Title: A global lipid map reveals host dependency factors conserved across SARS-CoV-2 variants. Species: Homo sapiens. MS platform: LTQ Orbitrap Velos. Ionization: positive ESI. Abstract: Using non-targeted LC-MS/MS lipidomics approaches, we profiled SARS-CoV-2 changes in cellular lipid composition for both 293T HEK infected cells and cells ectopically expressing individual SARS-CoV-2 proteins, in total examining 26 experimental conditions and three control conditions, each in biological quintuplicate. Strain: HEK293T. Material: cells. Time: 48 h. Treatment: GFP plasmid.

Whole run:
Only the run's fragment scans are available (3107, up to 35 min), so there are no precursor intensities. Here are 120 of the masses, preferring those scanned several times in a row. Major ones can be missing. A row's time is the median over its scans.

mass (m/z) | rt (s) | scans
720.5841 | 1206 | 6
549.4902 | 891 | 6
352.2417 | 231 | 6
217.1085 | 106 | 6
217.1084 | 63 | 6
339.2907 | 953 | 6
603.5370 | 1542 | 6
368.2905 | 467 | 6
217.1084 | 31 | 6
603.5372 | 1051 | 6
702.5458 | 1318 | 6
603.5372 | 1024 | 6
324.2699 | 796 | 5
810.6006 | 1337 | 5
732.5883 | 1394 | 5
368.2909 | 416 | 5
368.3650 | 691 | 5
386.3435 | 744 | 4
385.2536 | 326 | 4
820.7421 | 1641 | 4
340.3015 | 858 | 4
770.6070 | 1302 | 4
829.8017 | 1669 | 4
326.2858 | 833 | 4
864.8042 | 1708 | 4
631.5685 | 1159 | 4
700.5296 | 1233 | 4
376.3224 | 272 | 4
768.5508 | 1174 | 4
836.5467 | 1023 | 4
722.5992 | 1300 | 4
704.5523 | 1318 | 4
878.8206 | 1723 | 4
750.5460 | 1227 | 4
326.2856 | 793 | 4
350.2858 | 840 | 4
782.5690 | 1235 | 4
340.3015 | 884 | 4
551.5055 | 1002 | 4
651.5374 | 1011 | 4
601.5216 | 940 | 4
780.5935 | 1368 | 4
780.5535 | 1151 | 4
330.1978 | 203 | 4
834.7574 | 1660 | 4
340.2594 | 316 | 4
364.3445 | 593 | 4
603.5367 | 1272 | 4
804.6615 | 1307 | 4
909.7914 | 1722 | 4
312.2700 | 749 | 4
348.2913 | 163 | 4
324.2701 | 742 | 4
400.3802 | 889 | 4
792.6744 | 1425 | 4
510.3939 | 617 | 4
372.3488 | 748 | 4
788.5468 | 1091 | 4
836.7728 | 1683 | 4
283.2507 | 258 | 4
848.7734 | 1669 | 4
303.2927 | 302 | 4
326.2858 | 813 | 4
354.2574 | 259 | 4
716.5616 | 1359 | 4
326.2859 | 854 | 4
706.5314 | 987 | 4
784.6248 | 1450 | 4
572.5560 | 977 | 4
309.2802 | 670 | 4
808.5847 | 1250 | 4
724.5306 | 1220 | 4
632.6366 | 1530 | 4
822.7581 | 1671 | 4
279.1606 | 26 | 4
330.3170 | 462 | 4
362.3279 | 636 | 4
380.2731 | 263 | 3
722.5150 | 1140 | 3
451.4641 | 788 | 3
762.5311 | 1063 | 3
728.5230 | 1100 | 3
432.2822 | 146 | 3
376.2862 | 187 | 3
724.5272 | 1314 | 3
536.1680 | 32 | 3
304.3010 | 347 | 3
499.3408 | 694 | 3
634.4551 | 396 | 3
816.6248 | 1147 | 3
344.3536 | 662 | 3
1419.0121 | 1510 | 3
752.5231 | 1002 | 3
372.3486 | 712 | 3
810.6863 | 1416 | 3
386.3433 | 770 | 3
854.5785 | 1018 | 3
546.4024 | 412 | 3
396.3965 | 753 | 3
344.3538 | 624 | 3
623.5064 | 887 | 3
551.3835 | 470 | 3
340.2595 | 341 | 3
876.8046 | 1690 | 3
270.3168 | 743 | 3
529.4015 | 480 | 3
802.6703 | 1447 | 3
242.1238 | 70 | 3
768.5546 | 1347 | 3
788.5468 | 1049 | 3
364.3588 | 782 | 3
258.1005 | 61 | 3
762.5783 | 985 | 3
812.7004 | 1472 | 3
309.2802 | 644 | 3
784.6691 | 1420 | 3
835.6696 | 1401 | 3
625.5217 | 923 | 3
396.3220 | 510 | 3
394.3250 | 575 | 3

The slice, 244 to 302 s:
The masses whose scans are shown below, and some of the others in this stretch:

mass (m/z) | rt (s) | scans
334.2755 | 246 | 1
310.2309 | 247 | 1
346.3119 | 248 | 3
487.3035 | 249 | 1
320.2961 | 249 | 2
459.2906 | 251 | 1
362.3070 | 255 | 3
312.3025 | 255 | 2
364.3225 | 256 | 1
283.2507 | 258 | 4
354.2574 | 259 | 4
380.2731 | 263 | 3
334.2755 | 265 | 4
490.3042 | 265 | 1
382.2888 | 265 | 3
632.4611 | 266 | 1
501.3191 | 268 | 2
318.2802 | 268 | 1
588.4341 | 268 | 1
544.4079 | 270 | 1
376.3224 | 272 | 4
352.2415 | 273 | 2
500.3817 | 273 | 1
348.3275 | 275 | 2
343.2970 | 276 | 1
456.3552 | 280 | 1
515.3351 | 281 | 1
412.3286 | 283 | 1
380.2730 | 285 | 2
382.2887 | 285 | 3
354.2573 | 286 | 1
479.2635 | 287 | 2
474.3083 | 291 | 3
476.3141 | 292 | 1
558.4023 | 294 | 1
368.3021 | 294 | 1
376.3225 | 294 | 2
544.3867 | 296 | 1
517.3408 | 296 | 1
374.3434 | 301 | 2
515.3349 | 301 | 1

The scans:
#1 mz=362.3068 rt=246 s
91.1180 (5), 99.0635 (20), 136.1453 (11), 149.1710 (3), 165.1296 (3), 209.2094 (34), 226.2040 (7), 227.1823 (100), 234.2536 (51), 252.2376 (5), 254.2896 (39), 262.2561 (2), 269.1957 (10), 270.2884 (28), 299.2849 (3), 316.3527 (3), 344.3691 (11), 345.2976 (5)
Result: Ion formula probably C23H40NO2+. Some main peaks are unassigned, so the spectrum may be mixed.

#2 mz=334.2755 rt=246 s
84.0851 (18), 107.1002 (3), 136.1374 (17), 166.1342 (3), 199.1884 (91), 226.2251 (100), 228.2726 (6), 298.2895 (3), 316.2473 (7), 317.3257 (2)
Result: Ion formula probably C21H36NO2+. Some main peaks are unassigned, so the spectrum may be mixed.

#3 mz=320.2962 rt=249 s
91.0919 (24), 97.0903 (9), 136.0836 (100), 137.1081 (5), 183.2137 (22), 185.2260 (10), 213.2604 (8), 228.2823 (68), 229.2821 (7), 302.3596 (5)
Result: Ion formula probably C21H38NO+. This scan alone may not settle the call. Some main peaks are unassigned, so the spectrum may be mixed.

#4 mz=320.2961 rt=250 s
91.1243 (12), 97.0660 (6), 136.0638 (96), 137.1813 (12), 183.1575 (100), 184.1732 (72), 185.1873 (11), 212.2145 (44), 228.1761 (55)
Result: Ion formula probably C21H38NO+. This scan alone may not settle the call. Some main peaks are unassigned, so the spectrum may be mixed.

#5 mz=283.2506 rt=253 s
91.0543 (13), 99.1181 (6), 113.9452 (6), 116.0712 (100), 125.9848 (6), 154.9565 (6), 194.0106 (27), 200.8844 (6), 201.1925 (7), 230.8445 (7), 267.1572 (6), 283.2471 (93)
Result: Unknown.

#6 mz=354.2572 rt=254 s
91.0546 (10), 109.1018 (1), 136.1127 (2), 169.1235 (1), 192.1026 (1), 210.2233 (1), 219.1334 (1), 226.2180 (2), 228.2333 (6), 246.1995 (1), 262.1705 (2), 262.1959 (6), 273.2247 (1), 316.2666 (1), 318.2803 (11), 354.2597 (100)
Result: Precursor loses HCl to 318.2803. Fragments with one fitting formula: 136.1127 C9H14N+, 109.1018 C8H13+, 91.0546 C7H7+. Commonly read as 91.0546 (benzyl or tropylium), though other structures fit.

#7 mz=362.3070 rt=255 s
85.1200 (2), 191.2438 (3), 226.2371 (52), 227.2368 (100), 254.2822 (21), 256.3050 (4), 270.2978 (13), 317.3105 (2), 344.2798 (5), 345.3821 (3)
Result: Ion formula C23H40NO2+; adduct and structure open.

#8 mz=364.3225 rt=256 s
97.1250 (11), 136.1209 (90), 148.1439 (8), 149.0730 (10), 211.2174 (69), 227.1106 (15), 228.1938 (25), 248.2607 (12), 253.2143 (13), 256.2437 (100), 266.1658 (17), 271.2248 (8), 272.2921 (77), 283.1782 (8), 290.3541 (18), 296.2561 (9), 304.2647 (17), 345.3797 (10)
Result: Ion formula probably C23H42NO2+. Some main peaks are unassigned, so the spectrum may be mixed.

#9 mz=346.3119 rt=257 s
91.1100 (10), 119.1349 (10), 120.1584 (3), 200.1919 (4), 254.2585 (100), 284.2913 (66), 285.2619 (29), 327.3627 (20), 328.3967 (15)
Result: Ion formula probably C23H40NO+. This scan alone may not settle the call. Some main peaks are unassigned, so the spectrum may be mixed.

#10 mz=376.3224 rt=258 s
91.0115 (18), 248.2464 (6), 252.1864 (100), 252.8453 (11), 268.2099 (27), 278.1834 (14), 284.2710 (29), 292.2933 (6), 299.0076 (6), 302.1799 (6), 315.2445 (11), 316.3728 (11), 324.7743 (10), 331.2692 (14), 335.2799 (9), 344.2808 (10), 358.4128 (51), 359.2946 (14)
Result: Ion formula probably C24H42NO2+. Some main peaks are unassigned, so the spectrum may be mixed.

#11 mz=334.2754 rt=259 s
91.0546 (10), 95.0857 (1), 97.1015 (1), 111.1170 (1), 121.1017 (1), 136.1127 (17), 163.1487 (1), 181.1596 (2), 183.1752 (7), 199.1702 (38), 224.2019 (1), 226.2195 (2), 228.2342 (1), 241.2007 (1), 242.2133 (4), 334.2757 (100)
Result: Ion formula C21H36NO2+; adduct and structure open. Estimated probability 1.00. Class: Benzene and substituted derivatives.
Annotated peaks:
- m/z 91.0546 C7H7+
- m/z 136.1127 C9H14N+ (loss of C12H22O2)
- m/z 181.1596 C12H21O+ (loss of C9H15NO)
- m/z 183.1752 C12H23O+ (loss of C9H13NO)
- m/z 199.1702 C12H23O2+ (loss of C9H13N)
- m/z 242.2133 C14H28NO2+ (loss of C7H8)
- m/z 334.2757 C21H36NO2+ precursor

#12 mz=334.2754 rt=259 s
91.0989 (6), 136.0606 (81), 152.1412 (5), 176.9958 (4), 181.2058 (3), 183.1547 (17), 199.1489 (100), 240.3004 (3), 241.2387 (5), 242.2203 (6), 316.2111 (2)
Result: Ion formula C21H36NO2+; adduct and structure open. This scan alone may not settle the call. Some main peaks are unassigned, so the spectrum may be mixed.

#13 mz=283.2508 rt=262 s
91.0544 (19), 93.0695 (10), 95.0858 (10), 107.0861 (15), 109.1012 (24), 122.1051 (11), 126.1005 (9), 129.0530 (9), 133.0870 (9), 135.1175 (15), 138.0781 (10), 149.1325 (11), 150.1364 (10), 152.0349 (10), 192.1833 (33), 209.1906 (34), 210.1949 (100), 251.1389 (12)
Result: Not annotated.

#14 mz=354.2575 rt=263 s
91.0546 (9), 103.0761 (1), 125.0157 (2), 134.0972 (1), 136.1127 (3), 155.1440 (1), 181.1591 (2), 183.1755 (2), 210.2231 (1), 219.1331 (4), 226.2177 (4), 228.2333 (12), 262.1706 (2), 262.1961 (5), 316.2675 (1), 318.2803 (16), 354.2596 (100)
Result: Precursor loses HCl to 318.2803. Fragments with one fitting formula: 136.1127 C9H14N+, 91.0546 C7H7+. Commonly read as 91.0546 (benzyl or tropylium), though other structures fit.

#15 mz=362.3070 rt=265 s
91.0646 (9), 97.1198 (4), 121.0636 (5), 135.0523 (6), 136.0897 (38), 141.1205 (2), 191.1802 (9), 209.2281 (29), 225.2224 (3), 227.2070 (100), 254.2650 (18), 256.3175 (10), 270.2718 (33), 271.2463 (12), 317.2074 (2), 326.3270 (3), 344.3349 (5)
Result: Ion formula probably C23H40NO2+. Some main peaks are unassigned, so the spectrum may be mixed.

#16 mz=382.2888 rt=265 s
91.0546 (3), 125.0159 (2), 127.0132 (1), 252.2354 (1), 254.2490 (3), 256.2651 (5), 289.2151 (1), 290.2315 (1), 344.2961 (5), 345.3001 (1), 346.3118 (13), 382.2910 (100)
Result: Precursor loses HCl to 346.3118. Fragments with one fitting formula: 91.0546 C7H7+. Commonly read as 91.0546 (benzyl or tropylium), though other structures fit.

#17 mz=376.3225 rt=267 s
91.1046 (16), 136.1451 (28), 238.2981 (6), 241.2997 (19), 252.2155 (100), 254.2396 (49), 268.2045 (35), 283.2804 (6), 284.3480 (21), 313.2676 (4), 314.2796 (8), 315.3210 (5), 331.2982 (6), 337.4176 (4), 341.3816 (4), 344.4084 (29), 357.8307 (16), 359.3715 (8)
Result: Ion formula probably C24H42NO2+. Some main peaks are unassigned, so the spectrum may be mixed.

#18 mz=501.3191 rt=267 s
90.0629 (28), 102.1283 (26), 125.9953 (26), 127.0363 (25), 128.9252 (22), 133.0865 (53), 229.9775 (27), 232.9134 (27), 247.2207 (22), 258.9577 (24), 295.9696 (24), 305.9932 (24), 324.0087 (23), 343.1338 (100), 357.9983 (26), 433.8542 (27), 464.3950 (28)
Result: Ion formula probably C25H45N2O8+. This ion alone may not settle the call.

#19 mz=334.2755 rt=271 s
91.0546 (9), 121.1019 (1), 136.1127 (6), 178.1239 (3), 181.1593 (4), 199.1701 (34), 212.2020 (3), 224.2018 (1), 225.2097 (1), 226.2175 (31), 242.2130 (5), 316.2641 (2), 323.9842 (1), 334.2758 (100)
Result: Ion formula C21H36NO2+; adduct and structure open. Estimated probability 1.00. Class: Benzene and substituted derivatives.
Annotated peaks:
- m/z 91.0546 C7H7+
- m/z 136.1127 C9H14N+ (loss of C12H22O2)
- m/z 178.1239 C11H16NO+ (loss of C10H20O)
- m/z 181.1593 C12H21O+ (loss of C9H15NO)
- m/z 199.1701 C12H23O2+ (loss of C9H13N)
- m/z 212.2020 C13H26NO+ (loss of C8H10O)
- m/z 226.2175 C14H28NO+ (loss of C7H8O)
- m/z 242.2130 C14H28NO2+ (loss of C7H8)
- m/z 316.2641 C21H34NO+ (loss of H2O)
- m/z 334.2758 C21H36NO2+ precursor

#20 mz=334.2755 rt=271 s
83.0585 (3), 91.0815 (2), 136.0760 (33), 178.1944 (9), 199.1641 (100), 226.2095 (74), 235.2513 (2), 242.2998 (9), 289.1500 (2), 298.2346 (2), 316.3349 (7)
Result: Ion formula probably C21H36NO2+. Some main peaks are unassigned, so the spectrum may be mixed.

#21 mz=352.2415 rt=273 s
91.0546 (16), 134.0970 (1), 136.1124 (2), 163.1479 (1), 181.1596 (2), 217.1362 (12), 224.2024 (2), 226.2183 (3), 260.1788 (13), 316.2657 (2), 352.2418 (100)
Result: Precursor loses HCl to 316.2657. Fragments with one fitting formula: 136.1124 C9H14N+, 91.0546 C7H7+. Commonly read as 91.0546 (benzyl or tropylium), though other structures fit. Formula candidates: C20H35NO2P+ 0.16.

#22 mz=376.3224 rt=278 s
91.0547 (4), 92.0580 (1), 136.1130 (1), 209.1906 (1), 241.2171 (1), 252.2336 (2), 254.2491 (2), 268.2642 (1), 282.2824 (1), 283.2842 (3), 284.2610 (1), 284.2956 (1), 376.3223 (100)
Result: Ion formula C24H42NO2+; adduct and structure open. Estimated probability 0.99.
Annotated peaks:
- m/z 91.0547 C7H7+
- m/z 136.1130 C9H14N+
- m/z 209.1906 C14H25O+ (loss of C10H17NO)
- m/z 241.2171 C15H29O2+ (loss of C9H13N)
- m/z 252.2336 C16H30NO+ (loss of C8H12O)
- m/z 254.2491 C16H32NO+ (loss of C8H10O)
- m/z 268.2642 C17H34NO+ (loss of C7H8O)
- m/z 284.2956 C18H38NO+ (loss of C6H4O)
- m/z 376.3223 C24H42NO2+ precursor

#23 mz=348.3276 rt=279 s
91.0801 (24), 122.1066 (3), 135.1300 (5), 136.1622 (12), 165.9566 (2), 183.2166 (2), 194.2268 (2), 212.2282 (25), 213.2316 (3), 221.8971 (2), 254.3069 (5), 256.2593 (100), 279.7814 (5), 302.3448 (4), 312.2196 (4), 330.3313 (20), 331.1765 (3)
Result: Ion formula C23H42NO+; adduct and structure open. This scan alone may not settle the call. Some main peaks are unassigned, so the spectrum may be mixed.

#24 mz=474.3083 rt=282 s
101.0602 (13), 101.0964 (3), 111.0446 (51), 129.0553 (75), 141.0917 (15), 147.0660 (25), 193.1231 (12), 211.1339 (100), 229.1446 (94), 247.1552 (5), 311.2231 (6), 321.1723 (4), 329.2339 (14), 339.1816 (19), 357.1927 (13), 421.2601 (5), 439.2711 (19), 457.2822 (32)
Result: Ion formula C24H44NO8+; adduct and structure open. Estimated probability 0.97.
Annotated peaks:
- m/z 101.0602 C5H9O2+
- m/z 111.0446 C6H7O2+
- m/z 129.0553 C6H9O3+
- m/z 141.0917 C8H13O2+
- m/z 147.0660 C6H11O4+
- m/z 193.1231 C12H17O2+
- m/z 211.1339 C12H19O3+
- m/z 229.1446 C12H21O4+
- m/z 247.1552 C12H23O5+
- m/z 311.2231 C18H31O4+ (loss of C6H13NO4)
- m/z 329.2339 C18H33O5+ (loss of C6H11NO3)
- m/z 357.1927 C18H29O7+ (loss of C6H15NO)
- m/z 421.2601 C24H37O6+ (loss of 2 H2O + NH3)
- m/z 439.2711 C24H39O7+ (loss of H2O + NH3)
- m/z 457.2822 C24H41O8+ (loss of NH3)

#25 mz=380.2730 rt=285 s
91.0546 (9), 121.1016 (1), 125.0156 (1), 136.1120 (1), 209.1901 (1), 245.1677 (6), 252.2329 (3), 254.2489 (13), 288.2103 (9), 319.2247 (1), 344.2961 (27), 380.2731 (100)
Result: Precursor loses HCl to 344.2961. Fragments with one fitting formula: 91.0546 C7H7+. Commonly read as 91.0546 (benzyl or tropylium), though other structures fit. Formula candidates: C23H39ClNO+ 0.11.

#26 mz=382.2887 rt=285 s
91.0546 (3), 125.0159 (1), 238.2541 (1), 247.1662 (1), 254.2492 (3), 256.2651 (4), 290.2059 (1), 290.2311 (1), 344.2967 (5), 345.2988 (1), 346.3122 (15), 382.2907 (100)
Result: Precursor loses HCl to 346.3122. Fragments with one fitting formula: 91.0546 C7H7+. Commonly read as 91.0546 (benzyl or tropylium), though other structures fit.

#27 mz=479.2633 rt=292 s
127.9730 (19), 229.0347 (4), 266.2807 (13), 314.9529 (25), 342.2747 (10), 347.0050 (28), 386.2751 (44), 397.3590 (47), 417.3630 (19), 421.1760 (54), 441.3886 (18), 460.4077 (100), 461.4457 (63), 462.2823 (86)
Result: Ion formula C24H40NaO8+; adduct and structure open. This ion alone may not settle the call.

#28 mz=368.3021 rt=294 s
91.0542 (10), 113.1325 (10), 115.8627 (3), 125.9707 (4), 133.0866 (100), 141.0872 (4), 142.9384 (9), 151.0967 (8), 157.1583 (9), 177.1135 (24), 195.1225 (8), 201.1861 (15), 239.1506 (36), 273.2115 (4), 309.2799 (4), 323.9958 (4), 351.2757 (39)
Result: Likely formula C18H38O6 ([M+NH4]+, ion C18H42NO6+). Estimated probability 0.97. Class: Organooxygen compounds.
Structure candidates for C18H38O6 [M+NH4]+, most likely first:
- 3,6,9,12,15-Pentaoxatricosan-1-ol, CCCCCCCCOCCOCCOCCOCCOCCO, p=44%
- CC(C)CCCCCOCCOCCOCCOCCOCCO, p=8%
- CCCCC(C)CCOCCOCCOCCOCCOCCO, p=8%
- CCC(C)CCCCOCCOCCOCCOCCOCCO, p=5%
- something else, p=35%
Annotated peaks:
- m/z 91.0542 C7H7+
- m/z 113.1325 C8H17+
- m/z 133.0866 C6H13O3+
- m/z 151.0967 C6H15O4+
- m/z 177.1135 C8H17O4+
- m/z 201.1861 C12H25O2+
- m/z 239.1506 C10H23O6+ (loss of C8H19N)
- m/z 351.2757 C18H39O6+ (loss of NH3)

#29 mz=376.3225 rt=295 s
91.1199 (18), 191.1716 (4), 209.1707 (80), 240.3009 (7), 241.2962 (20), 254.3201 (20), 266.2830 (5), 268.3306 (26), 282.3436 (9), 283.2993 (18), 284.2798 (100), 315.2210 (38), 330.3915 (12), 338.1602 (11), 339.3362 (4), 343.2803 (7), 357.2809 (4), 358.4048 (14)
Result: Ion formula probably C24H42NO2+. Some main peaks are unassigned, so the spectrum may be mixed.

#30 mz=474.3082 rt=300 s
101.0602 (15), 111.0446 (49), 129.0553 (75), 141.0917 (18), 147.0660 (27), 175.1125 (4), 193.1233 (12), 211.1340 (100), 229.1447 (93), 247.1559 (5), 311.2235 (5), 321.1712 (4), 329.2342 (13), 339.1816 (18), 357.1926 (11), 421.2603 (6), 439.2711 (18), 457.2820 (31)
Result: Ion formula C24H44NO8+; adduct and structure open. Estimated probability 0.97.
Annotated peaks:
- m/z 101.0602 C5H9O2+
- m/z 111.0446 C6H7O2+
- m/z 129.0553 C6H9O3+
- m/z 141.0917 C8H13O2+
- m/z 147.0660 C6H11O4+
- m/z 193.1233 C12H17O2+
- m/z 211.1340 C12H19O3+
- m/z 229.1447 C12H21O4+
- m/z 247.1559 C12H23O5+
- m/z 311.2235 C18H31O4+ (loss of C6H13NO4)
- m/z 329.2342 C18H33O5+ (loss of C6H11NO3)
- m/z 357.1926 C18H29O7+ (loss of C6H15NO)
- m/z 421.2603 C24H37O6+ (loss of 2 H2O + NH3)
- m/z 439.2711 C24H39O7+ (loss of H2O + NH3)
- m/z 457.2820 C24H41O8+ (loss of NH3)

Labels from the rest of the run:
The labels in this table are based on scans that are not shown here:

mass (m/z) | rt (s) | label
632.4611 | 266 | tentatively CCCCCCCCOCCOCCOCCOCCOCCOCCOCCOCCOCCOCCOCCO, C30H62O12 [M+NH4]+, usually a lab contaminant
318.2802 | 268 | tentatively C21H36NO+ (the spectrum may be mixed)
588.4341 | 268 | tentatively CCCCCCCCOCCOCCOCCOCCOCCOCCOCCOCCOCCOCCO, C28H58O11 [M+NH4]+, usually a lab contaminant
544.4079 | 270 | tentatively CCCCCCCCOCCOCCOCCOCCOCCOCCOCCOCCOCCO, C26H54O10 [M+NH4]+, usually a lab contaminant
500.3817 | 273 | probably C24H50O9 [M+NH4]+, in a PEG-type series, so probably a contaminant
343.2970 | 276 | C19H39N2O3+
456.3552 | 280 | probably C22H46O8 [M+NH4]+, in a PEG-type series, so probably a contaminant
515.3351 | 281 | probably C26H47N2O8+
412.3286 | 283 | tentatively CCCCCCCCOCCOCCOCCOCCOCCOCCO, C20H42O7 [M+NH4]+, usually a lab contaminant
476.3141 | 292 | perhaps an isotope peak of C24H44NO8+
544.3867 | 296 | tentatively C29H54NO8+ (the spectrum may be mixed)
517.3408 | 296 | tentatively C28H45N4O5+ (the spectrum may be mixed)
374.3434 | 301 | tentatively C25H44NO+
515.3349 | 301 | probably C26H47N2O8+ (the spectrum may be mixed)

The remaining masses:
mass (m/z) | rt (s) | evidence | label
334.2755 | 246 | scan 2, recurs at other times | tentatively C21H36NO2+ (the spectrum may be mixed) (perhaps background, or a peak's tail)
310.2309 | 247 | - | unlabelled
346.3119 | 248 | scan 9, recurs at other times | tentatively C23H40NO+ (the spectrum may be mixed) (perhaps background, or a peak's tail)
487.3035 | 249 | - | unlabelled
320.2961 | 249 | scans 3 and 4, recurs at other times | tentatively C21H38NO+ (the spectrum may be mixed) (perhaps background, or a peak's tail)
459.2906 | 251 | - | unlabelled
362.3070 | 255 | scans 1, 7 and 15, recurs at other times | tentatively C23H40NO2+ (the spectrum may be mixed) (perhaps background, or a peak's tail)
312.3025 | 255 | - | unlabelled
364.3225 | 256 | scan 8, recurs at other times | tentatively C23H42NO2+ (the spectrum may be mixed) (perhaps background, or a peak's tail)
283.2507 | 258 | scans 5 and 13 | unlabelled
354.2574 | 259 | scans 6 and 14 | unlabelled
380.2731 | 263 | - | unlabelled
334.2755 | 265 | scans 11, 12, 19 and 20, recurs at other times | C21H36NO2+ (perhaps background, or a peak's tail)
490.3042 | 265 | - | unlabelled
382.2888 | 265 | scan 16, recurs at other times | unlabelled (perhaps background, or a peak's tail)
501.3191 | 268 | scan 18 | tentatively C25H45N2O8+
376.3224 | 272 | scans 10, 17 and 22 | tentatively C24H42NO2+ (the spectrum may be mixed)
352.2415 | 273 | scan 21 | unlabelled
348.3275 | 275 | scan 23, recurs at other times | probably C23H42NO+ (the spectrum may be mixed) (perhaps background, or a peak's tail)
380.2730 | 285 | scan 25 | unlabelled
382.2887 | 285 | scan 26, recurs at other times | unlabelled (perhaps background, or a peak's tail)
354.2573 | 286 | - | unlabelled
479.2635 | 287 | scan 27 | probably C24H40NaO8+
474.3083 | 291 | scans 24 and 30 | C24H44NO8+
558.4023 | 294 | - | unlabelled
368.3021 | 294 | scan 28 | probably C18H38O6 [M+NH4]+, in a PEG-type series, so probably a contaminant
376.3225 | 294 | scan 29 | tentatively C24H42NO2+ (the spectrum may be mixed)